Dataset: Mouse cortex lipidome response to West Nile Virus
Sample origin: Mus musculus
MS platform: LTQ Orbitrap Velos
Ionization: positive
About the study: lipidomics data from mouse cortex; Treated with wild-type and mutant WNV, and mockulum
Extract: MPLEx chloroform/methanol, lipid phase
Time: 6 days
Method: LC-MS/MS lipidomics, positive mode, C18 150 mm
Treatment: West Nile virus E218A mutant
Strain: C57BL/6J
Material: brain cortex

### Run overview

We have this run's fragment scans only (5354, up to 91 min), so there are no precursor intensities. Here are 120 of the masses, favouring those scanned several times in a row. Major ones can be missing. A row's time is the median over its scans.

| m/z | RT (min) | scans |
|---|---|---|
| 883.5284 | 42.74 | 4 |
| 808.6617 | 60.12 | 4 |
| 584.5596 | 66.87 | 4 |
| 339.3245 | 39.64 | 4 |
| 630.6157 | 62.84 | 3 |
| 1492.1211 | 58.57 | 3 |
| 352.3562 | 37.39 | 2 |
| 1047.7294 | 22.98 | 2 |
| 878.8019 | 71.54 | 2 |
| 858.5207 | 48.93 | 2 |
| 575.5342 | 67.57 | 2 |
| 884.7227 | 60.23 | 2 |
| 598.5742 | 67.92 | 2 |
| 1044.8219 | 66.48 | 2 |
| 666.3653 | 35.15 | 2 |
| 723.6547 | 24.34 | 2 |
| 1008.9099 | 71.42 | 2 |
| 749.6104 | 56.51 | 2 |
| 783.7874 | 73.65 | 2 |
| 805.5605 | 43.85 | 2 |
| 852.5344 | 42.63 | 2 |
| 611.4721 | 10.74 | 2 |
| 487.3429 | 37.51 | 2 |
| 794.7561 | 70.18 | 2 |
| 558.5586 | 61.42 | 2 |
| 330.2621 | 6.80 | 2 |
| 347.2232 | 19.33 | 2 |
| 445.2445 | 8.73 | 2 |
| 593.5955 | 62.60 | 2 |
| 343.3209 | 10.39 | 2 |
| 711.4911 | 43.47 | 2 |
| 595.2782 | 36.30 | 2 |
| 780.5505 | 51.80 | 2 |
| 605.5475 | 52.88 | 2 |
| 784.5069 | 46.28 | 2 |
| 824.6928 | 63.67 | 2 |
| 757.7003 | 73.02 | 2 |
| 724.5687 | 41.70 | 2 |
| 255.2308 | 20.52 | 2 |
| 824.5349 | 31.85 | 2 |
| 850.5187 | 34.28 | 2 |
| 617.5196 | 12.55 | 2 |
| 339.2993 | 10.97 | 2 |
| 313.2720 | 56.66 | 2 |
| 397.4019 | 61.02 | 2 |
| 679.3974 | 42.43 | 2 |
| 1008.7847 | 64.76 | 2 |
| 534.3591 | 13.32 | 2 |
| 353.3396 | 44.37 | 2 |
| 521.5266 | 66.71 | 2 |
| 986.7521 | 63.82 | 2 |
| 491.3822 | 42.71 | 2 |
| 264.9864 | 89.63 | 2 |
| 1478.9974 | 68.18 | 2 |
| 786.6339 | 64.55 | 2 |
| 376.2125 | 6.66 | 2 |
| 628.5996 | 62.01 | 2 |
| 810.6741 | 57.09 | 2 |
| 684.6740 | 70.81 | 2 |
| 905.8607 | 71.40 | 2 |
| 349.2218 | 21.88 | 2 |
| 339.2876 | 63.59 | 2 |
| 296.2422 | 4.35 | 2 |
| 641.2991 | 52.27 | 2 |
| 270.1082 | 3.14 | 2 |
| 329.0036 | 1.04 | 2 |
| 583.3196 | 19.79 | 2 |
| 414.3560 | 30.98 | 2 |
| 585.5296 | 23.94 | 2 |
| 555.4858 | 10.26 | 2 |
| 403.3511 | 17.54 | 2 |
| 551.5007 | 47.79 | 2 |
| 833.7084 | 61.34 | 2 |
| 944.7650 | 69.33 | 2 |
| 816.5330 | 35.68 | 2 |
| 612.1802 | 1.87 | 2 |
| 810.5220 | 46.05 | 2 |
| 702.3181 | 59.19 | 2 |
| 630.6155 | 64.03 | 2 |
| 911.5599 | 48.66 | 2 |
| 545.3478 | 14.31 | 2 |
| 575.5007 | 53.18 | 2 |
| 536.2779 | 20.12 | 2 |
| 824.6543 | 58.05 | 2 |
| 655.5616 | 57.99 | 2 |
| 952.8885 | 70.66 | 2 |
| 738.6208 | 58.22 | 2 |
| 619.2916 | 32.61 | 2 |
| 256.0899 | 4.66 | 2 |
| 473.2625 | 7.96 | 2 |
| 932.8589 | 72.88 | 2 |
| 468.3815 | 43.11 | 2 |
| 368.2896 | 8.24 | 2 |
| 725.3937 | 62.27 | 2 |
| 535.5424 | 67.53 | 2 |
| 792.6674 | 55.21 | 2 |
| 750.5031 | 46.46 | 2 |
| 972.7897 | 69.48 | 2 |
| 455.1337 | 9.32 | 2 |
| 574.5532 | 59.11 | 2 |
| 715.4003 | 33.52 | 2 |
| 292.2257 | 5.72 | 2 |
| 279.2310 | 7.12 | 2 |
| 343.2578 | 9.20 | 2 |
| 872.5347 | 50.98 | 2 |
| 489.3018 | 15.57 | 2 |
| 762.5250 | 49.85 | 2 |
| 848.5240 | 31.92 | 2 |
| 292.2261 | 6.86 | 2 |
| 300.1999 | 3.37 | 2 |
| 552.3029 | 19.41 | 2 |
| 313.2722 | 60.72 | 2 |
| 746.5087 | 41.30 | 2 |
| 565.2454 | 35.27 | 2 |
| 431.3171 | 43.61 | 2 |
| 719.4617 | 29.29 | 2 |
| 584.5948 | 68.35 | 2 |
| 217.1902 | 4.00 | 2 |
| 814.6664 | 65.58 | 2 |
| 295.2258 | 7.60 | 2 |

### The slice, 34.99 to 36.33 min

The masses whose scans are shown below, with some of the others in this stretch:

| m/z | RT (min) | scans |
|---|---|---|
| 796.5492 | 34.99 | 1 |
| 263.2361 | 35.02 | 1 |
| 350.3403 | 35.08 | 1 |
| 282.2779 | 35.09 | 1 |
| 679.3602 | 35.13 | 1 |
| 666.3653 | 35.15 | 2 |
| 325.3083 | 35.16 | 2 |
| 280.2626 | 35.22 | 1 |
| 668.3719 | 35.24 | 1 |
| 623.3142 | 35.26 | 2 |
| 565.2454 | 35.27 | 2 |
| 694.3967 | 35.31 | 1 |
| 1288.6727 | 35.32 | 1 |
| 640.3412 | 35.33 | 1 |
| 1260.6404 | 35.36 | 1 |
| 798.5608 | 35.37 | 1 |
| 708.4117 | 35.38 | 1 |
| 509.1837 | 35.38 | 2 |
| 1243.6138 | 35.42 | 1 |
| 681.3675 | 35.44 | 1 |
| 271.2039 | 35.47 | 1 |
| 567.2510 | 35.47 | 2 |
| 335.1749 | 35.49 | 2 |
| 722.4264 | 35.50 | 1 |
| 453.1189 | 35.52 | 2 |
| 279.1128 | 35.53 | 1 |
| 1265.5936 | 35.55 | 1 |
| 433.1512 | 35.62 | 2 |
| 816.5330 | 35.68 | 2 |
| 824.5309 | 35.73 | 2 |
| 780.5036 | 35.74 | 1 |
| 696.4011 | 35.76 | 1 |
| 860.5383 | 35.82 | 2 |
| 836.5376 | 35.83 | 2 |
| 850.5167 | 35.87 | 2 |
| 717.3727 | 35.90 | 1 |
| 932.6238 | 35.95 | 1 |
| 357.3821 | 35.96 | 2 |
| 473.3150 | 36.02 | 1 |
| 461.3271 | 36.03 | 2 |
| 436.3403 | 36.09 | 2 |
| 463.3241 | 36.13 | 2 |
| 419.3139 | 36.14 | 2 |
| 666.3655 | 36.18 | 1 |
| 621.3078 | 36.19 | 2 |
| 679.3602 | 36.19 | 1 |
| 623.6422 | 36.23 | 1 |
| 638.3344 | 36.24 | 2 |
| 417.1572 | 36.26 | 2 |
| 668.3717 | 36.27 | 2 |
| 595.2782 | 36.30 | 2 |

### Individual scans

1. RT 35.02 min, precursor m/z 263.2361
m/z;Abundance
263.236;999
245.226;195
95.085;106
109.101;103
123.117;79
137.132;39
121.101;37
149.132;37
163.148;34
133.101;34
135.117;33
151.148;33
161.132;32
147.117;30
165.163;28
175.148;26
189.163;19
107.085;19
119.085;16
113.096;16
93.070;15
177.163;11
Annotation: Ion formula C18H31O+; adduct and structure open. Likely class: Fatty Acyls.
Peak assignments: m/z 93.070 C7H9+; m/z 95.085 C7H11+; m/z 107.085 C8H11+; m/z 109.101 C8H13+; m/z 113.096 C7H13O+; m/z 119.085 C9H11+; m/z 121.101 C9H13+; m/z 123.117 C9H15+; m/z 133.101 C10H13+; m/z 135.117 C10H15+; m/z 137.132 C10H17+; m/z 147.117 C11H15+; m/z 149.132 C11H17+; m/z 151.148 C11H19+; m/z 161.132 C12H17+; m/z 163.148 C12H19+; m/z 165.163 C12H21+ (C6H10O lost); m/z 175.148 C13H19+ (C5H12O lost); m/z 177.163 C13H21+ (C5H10O lost); m/z 189.163 C14H21+ (C4H10O lost); m/z 245.226 C18H29+ (H2O lost); m/z 263.236 C18H31O+ precursor

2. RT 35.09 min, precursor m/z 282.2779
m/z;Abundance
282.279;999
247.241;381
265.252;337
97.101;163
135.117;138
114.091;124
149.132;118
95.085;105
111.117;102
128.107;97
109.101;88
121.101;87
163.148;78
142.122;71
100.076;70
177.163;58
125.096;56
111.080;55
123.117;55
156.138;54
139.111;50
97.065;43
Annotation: Tentatively the lipid FA 18:1 amide (C18H35NO, [M+H]+).
Peak assignments: m/z 95.085 C7H11+; m/z 97.065 C6H9O+; m/z 97.101 C7H13+; m/z 100.076 C5H10NO+; m/z 109.101 C8H13+; m/z 111.080 C7H11O+; m/z 111.117 C8H15+; m/z 114.091 C6H12NO+; m/z 121.101 C9H13+; m/z 123.117 C9H15+; m/z 125.096 C8H13O+; m/z 128.107 C7H14NO+; m/z 135.117 C10H15+; m/z 139.111 C9H15O+; m/z 142.122 C8H16NO+; m/z 149.132 C11H17+; m/z 156.138 C9H18NO+; m/z 247.241 C18H31+ (H2O + NH3 lost); m/z 265.252 C18H33O+ (NH3 lost); m/z 282.279 C18H36NO+ precursor

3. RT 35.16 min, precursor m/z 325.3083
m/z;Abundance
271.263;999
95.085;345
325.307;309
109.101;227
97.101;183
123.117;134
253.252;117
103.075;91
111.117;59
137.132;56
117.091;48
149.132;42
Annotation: Ion formula C21H41O2+; adduct and structure open.
Structure candidates, most likely first: 0.18 cyclobutyl heptadecanoate, CCCCCCCCCCCCCCCCC(=O)OC1CCC1 as [M+H]+; 0.03 CCCCCCCCCCCCCCCCC(=O)OC(C)C(C)O as [M+H-H2O]+; 0.79 other
Peak assignments: m/z 95.085 C7H11+; m/z 97.101 C7H13+; m/z 103.075 C5H11O2+; m/z 109.101 C8H13+; m/z 111.117 C8H15+; m/z 117.091 C6H13O2+; m/z 123.117 C9H15+; m/z 137.132 C10H17+; m/z 149.132 C11H17+; m/z 253.252 C17H33O+ (C4H8O lost); m/z 271.263 C17H35O2+ (C4H6 lost); m/z 325.307 C21H41O2+ precursor

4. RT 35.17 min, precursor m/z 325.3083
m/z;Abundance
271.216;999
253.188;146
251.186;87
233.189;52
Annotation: Ion formula C21H41O2+; adduct and structure open. A better scan would help confirm this. Much of the strong signal is not assigned to this ion.

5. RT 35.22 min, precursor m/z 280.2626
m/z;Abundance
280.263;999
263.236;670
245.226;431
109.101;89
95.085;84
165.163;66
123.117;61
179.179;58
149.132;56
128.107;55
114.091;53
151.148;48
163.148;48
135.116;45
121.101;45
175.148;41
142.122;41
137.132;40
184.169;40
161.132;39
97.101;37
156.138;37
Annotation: Ion formula C18H34NO+; adduct and structure open. Likely class: Fatty Acyls.
Peak assignments: m/z 95.085 C7H11+; m/z 97.101 C7H13+; m/z 109.101 C8H13+; m/z 114.091 C6H12NO+; m/z 121.101 C9H13+; m/z 123.117 C9H15+; m/z 128.107 C7H14NO+; m/z 135.116 C10H15+; m/z 137.132 C10H17+; m/z 142.122 C8H16NO+; m/z 149.132 C11H17+; m/z 151.148 C11H19+; m/z 156.138 C9H18NO+; m/z 163.148 C12H19+; m/z 165.163 C12H21+; m/z 179.179 C13H23+; m/z 184.169 C11H22NO+ (C7H12 lost); m/z 245.226 C18H29+ (H2O + NH3 lost); m/z 263.236 C18H31O+ (NH3 lost); m/z 280.263 C18H34NO+ precursor

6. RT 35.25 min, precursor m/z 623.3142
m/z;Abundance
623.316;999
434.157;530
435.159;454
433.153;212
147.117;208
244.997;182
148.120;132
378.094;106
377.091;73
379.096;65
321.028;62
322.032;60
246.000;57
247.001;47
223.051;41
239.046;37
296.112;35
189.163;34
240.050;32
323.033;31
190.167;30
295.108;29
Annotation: Tentative composition C33H51O7P2+. The selected precursor is its M+2 isotope peak.

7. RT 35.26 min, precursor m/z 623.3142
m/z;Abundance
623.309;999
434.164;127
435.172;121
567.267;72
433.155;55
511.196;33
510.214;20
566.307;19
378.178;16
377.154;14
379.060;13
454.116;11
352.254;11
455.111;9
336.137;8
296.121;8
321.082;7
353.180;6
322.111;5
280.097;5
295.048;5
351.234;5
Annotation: Tentative composition C33H51O7P2+. The selected precursor is its M+2 isotope peak.

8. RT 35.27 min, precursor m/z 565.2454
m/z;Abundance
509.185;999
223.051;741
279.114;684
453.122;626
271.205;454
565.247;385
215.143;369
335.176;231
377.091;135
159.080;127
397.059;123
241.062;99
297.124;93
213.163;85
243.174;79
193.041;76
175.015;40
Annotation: Tentative composition C29H43O7P2+.
Peak assignments: m/z 159.080 C11H11O+; m/z 175.015 C6H8O4P+; m/z 213.163 C16H21+; m/z 215.143 C15H19O+; m/z 223.051 C11H12O3P+; m/z 241.062 C11H14O4P+; m/z 243.174 C17H23O+; m/z 271.205 C19H27O+; m/z 279.114 C15H20O3P+; m/z 297.124 C15H22O4P+; m/z 335.176 C19H28O3P+; m/z 377.091 C15H23O7P2+; m/z 397.059 C17H19O7P2+; m/z 453.122 C21H27O7P2+; m/z 509.185 C25H35O7P2+ (C4H8 lost); m/z 565.247 C29H43O7P2+ precursor

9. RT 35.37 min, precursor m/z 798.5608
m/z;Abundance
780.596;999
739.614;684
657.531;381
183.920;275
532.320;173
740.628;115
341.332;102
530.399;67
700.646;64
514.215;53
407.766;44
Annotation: Tentative composition C44H81NO9P+. A better scan would help confirm this. Much of the strong signal is not assigned to this ion.

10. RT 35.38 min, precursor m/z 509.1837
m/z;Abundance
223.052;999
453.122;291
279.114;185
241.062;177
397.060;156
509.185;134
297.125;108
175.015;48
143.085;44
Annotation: Reads as metal adduct ion.

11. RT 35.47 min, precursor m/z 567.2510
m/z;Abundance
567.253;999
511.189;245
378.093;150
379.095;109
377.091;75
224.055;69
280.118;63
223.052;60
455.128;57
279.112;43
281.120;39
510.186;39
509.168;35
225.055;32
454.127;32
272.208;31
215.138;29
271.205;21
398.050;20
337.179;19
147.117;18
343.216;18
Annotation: Mass differences fit C4H8 to 511.189. Fragments with one fitting formula: 147.117 C11H15+.

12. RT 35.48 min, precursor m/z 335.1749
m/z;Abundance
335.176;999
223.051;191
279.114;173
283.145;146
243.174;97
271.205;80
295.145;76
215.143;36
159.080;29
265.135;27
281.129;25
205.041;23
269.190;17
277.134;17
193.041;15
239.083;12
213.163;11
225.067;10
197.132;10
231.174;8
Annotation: Mass differences fit C4H8 to 279.114. Candidate ion formulas, none certain: C20H28ClO2+, score 0.30.

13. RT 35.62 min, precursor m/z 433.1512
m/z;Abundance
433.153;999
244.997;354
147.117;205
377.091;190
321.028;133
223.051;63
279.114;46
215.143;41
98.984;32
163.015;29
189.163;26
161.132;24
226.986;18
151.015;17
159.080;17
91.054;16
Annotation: Mass differences fit C4H8 to 377.091. Fragments with one fitting formula: 161.132 C12H17+, 147.117 C11H15+. Candidate ion formulas, none certain: C19H31O7P2+, score 0.14.

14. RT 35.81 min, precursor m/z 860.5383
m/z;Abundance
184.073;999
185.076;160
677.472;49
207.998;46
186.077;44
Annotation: Tentative composition C48H79NO10P+. This ion alone may not settle the call.
Peak assignments: m/z 184.073 C5H15NO4P+; m/z 677.472 C36H70O9P+

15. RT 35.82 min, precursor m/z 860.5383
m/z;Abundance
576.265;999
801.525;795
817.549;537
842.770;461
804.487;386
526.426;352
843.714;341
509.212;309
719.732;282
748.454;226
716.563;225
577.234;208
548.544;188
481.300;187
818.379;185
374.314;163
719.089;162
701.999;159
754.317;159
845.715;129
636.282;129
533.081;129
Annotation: Tentative composition C48H79NO10P+. This ion alone may not settle the call.

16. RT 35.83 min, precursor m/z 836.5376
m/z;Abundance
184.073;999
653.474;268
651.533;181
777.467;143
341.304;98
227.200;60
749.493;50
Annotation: [M+H]+ of PS 40:6, C46H78NO10P.
Peak assignments: m/z 184.073 C5H15NO4P+; m/z 227.200 C14H27O2+; m/z 341.304 C21H41O3+; m/z 777.467 C43H70O10P+ (C3H9N lost)

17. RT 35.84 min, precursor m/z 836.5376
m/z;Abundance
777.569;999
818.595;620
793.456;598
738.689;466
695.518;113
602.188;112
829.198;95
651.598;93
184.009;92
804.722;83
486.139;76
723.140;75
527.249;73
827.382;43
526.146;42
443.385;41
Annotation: Ion formula C46H79NO10P+; adduct and structure open. A better scan would help confirm this.

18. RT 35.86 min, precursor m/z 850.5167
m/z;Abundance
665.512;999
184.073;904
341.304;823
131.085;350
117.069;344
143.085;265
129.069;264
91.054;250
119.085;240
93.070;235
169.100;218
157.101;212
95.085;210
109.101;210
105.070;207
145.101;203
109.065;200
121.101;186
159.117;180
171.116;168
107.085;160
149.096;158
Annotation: [M+H]+ of PS 40:7;O, C46H76NO11P.
Peak assignments: m/z 91.054 C7H7+; m/z 93.070 C7H9+; m/z 95.085 C7H11+; m/z 105.070 C8H9+; m/z 107.085 C8H11+; m/z 109.065 C7H9O+; m/z 109.101 C8H13+; m/z 117.069 C9H9+; m/z 119.085 C9H11+; m/z 121.101 C9H13+; m/z 129.069 C10H9+; m/z 131.085 C10H11+; m/z 143.085 C11H11+; m/z 145.101 C11H13+; m/z 149.096 C10H13O+; m/z 157.101 C12H13+; m/z 159.117 C12H15+; m/z 169.100 C13H13+; m/z 171.116 C13H15+; m/z 184.073 C5H15NO4P+; m/z 341.304 C21H41O3+

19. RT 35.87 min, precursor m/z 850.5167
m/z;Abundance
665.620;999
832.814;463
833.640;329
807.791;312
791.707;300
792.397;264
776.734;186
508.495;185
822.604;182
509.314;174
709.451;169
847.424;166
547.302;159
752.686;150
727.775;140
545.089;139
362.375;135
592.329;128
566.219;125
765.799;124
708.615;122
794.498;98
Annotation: Ion formula C46H77NO11P+; adduct and structure open. A better scan would help confirm this.

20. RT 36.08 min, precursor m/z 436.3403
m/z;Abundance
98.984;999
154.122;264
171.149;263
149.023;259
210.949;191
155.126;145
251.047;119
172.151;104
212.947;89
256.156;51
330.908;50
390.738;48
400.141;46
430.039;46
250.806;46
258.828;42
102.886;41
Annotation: Tentative composition C26H46NO4+. A better scan would help confirm this. Much of the strong signal is not assigned to this ion.

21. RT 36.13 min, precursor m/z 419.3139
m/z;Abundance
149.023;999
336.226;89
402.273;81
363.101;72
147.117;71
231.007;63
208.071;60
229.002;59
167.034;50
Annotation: Likely formula C26H42O4 ([M+H]+, ion C26H43O4+). Likely class: Benzene and substituted derivatives.
Structure candidates for C26H42O4 [M+H]+, most likely first: 0.09 Diisononyl phthalate, CC(C)CCCCCCOC(=O)c1ccccc1C(=O)OCCCCCCC(C)C; 0.06 Octyl decyl phthalate, CCCCCCCCCCOC(=O)c1ccccc1C(=O)OCCCCCCCC; 0.05 Dinonyl phthalate, CCCCCCCCCOC(=O)c1ccccc1C(=O)OCCCCCCCCC; 0.03 1-O-heptyl 2-O-(9-methyldecyl) benzene-1,2-dicarboxylate, CCCCCCCOC(=O)c1ccccc1C(=O)OCCCCCCCCC(C)C; 0.03 2-O-dodecyl 1-O-hexyl benzene-1,2-dicarboxylate, CCCCCCCCCCCCOC(=O)c1ccccc1C(=O)OCCCCCC; 0.74 other
Peak assignments: m/z 147.117 C11H15+; m/z 149.023 C8H5O3+; m/z 167.034 C8H7O4+

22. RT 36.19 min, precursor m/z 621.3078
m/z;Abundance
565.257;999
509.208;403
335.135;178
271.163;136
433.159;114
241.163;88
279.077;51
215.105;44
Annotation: Ion formula C33H51O7P2+; adduct and structure open. A better scan would help confirm this. Much of the strong signal is not assigned to this ion.

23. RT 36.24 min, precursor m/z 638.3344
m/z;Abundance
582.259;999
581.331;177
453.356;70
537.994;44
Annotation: Tentative composition C33H54NO7P2+. This ion alone may not settle the call. Much of the strong signal is not assigned to this ion.

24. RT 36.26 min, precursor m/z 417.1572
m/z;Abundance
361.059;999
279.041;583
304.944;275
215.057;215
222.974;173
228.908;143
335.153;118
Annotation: Tentative composition C19H31O6P2+. A better scan would help confirm this. Much of the strong signal is not assigned to this ion.

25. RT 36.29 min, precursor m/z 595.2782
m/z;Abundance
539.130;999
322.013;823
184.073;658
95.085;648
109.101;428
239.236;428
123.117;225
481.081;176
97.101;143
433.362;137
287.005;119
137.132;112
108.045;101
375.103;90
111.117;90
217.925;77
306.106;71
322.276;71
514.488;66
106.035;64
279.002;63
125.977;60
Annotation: Fragments with one fitting formula: 137.132 C10H17+, 123.117 C9H15+, 111.117 C8H15+, 109.101 C8H13+, 108.045 C6H6NO+, 97.101 C7H13+, 95.085 C7H11+.

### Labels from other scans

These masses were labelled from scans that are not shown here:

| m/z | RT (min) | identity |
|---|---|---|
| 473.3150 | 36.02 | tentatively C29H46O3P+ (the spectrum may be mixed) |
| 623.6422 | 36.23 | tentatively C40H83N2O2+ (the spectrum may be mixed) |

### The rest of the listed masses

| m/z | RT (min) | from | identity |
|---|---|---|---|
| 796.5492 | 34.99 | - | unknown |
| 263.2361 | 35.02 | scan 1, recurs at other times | C18H31O+ (perhaps background, or a peak's tail) |
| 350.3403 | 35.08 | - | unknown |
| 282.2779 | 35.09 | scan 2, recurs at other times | tentatively FA 18:1 amide, C18H35NO [M+H]+, usually a lab contaminant (perhaps background, or a peak's tail) |
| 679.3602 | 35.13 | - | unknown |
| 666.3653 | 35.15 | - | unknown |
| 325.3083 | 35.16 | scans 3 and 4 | C21H41O2+ |
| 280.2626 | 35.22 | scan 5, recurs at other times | C18H34NO+ (perhaps background, or a peak's tail) |
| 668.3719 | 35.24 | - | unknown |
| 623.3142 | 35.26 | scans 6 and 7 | perhaps an isotope peak of C33H51O7P2+ |
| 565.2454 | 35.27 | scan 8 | tentatively C29H43O7P2+ |
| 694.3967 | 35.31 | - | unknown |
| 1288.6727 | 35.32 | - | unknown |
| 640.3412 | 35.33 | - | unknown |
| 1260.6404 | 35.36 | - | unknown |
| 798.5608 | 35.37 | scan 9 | tentatively C44H81NO9P+ (the spectrum may be mixed) |
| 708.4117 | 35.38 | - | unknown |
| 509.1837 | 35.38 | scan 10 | probably a metal adduct ion |
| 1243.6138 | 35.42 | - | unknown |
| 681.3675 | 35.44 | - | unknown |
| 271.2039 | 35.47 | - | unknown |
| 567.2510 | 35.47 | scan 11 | unknown |
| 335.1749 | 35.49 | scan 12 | unknown |
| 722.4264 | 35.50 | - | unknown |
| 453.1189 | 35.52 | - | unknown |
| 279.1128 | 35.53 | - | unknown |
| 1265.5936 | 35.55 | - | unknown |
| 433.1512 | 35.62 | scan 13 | unknown |
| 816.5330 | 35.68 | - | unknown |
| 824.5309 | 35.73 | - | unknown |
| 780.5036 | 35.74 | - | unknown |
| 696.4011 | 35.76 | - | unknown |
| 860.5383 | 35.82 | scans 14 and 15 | tentatively C48H79NO10P+ |
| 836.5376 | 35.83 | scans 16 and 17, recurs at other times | PS 40:6, C46H78NO10P [M+H]+ (perhaps background, or a peak's tail) |
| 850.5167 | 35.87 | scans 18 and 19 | PS 40:7;O, C46H76NO11P [M+H]+ |
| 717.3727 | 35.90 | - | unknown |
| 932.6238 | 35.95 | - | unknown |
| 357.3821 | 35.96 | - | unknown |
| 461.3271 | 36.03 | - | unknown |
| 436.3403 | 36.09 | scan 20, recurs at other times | tentatively C26H46NO4+ (the spectrum may be mixed) (perhaps background, or a peak's tail) |
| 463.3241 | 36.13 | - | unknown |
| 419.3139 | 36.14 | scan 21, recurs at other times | probably C26H42O4 [M+H]+ (perhaps background, or a peak's tail) |
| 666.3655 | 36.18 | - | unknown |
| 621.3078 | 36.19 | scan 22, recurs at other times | probably C33H51O7P2+ (the spectrum may be mixed) (perhaps background, or a peak's tail) |
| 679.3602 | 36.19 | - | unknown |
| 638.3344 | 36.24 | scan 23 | tentatively C33H54NO7P2+ (the spectrum may be mixed) |
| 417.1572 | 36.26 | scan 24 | tentatively C19H31O6P2+ (the spectrum may be mixed) |
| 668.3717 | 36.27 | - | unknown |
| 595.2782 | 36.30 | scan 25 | unknown |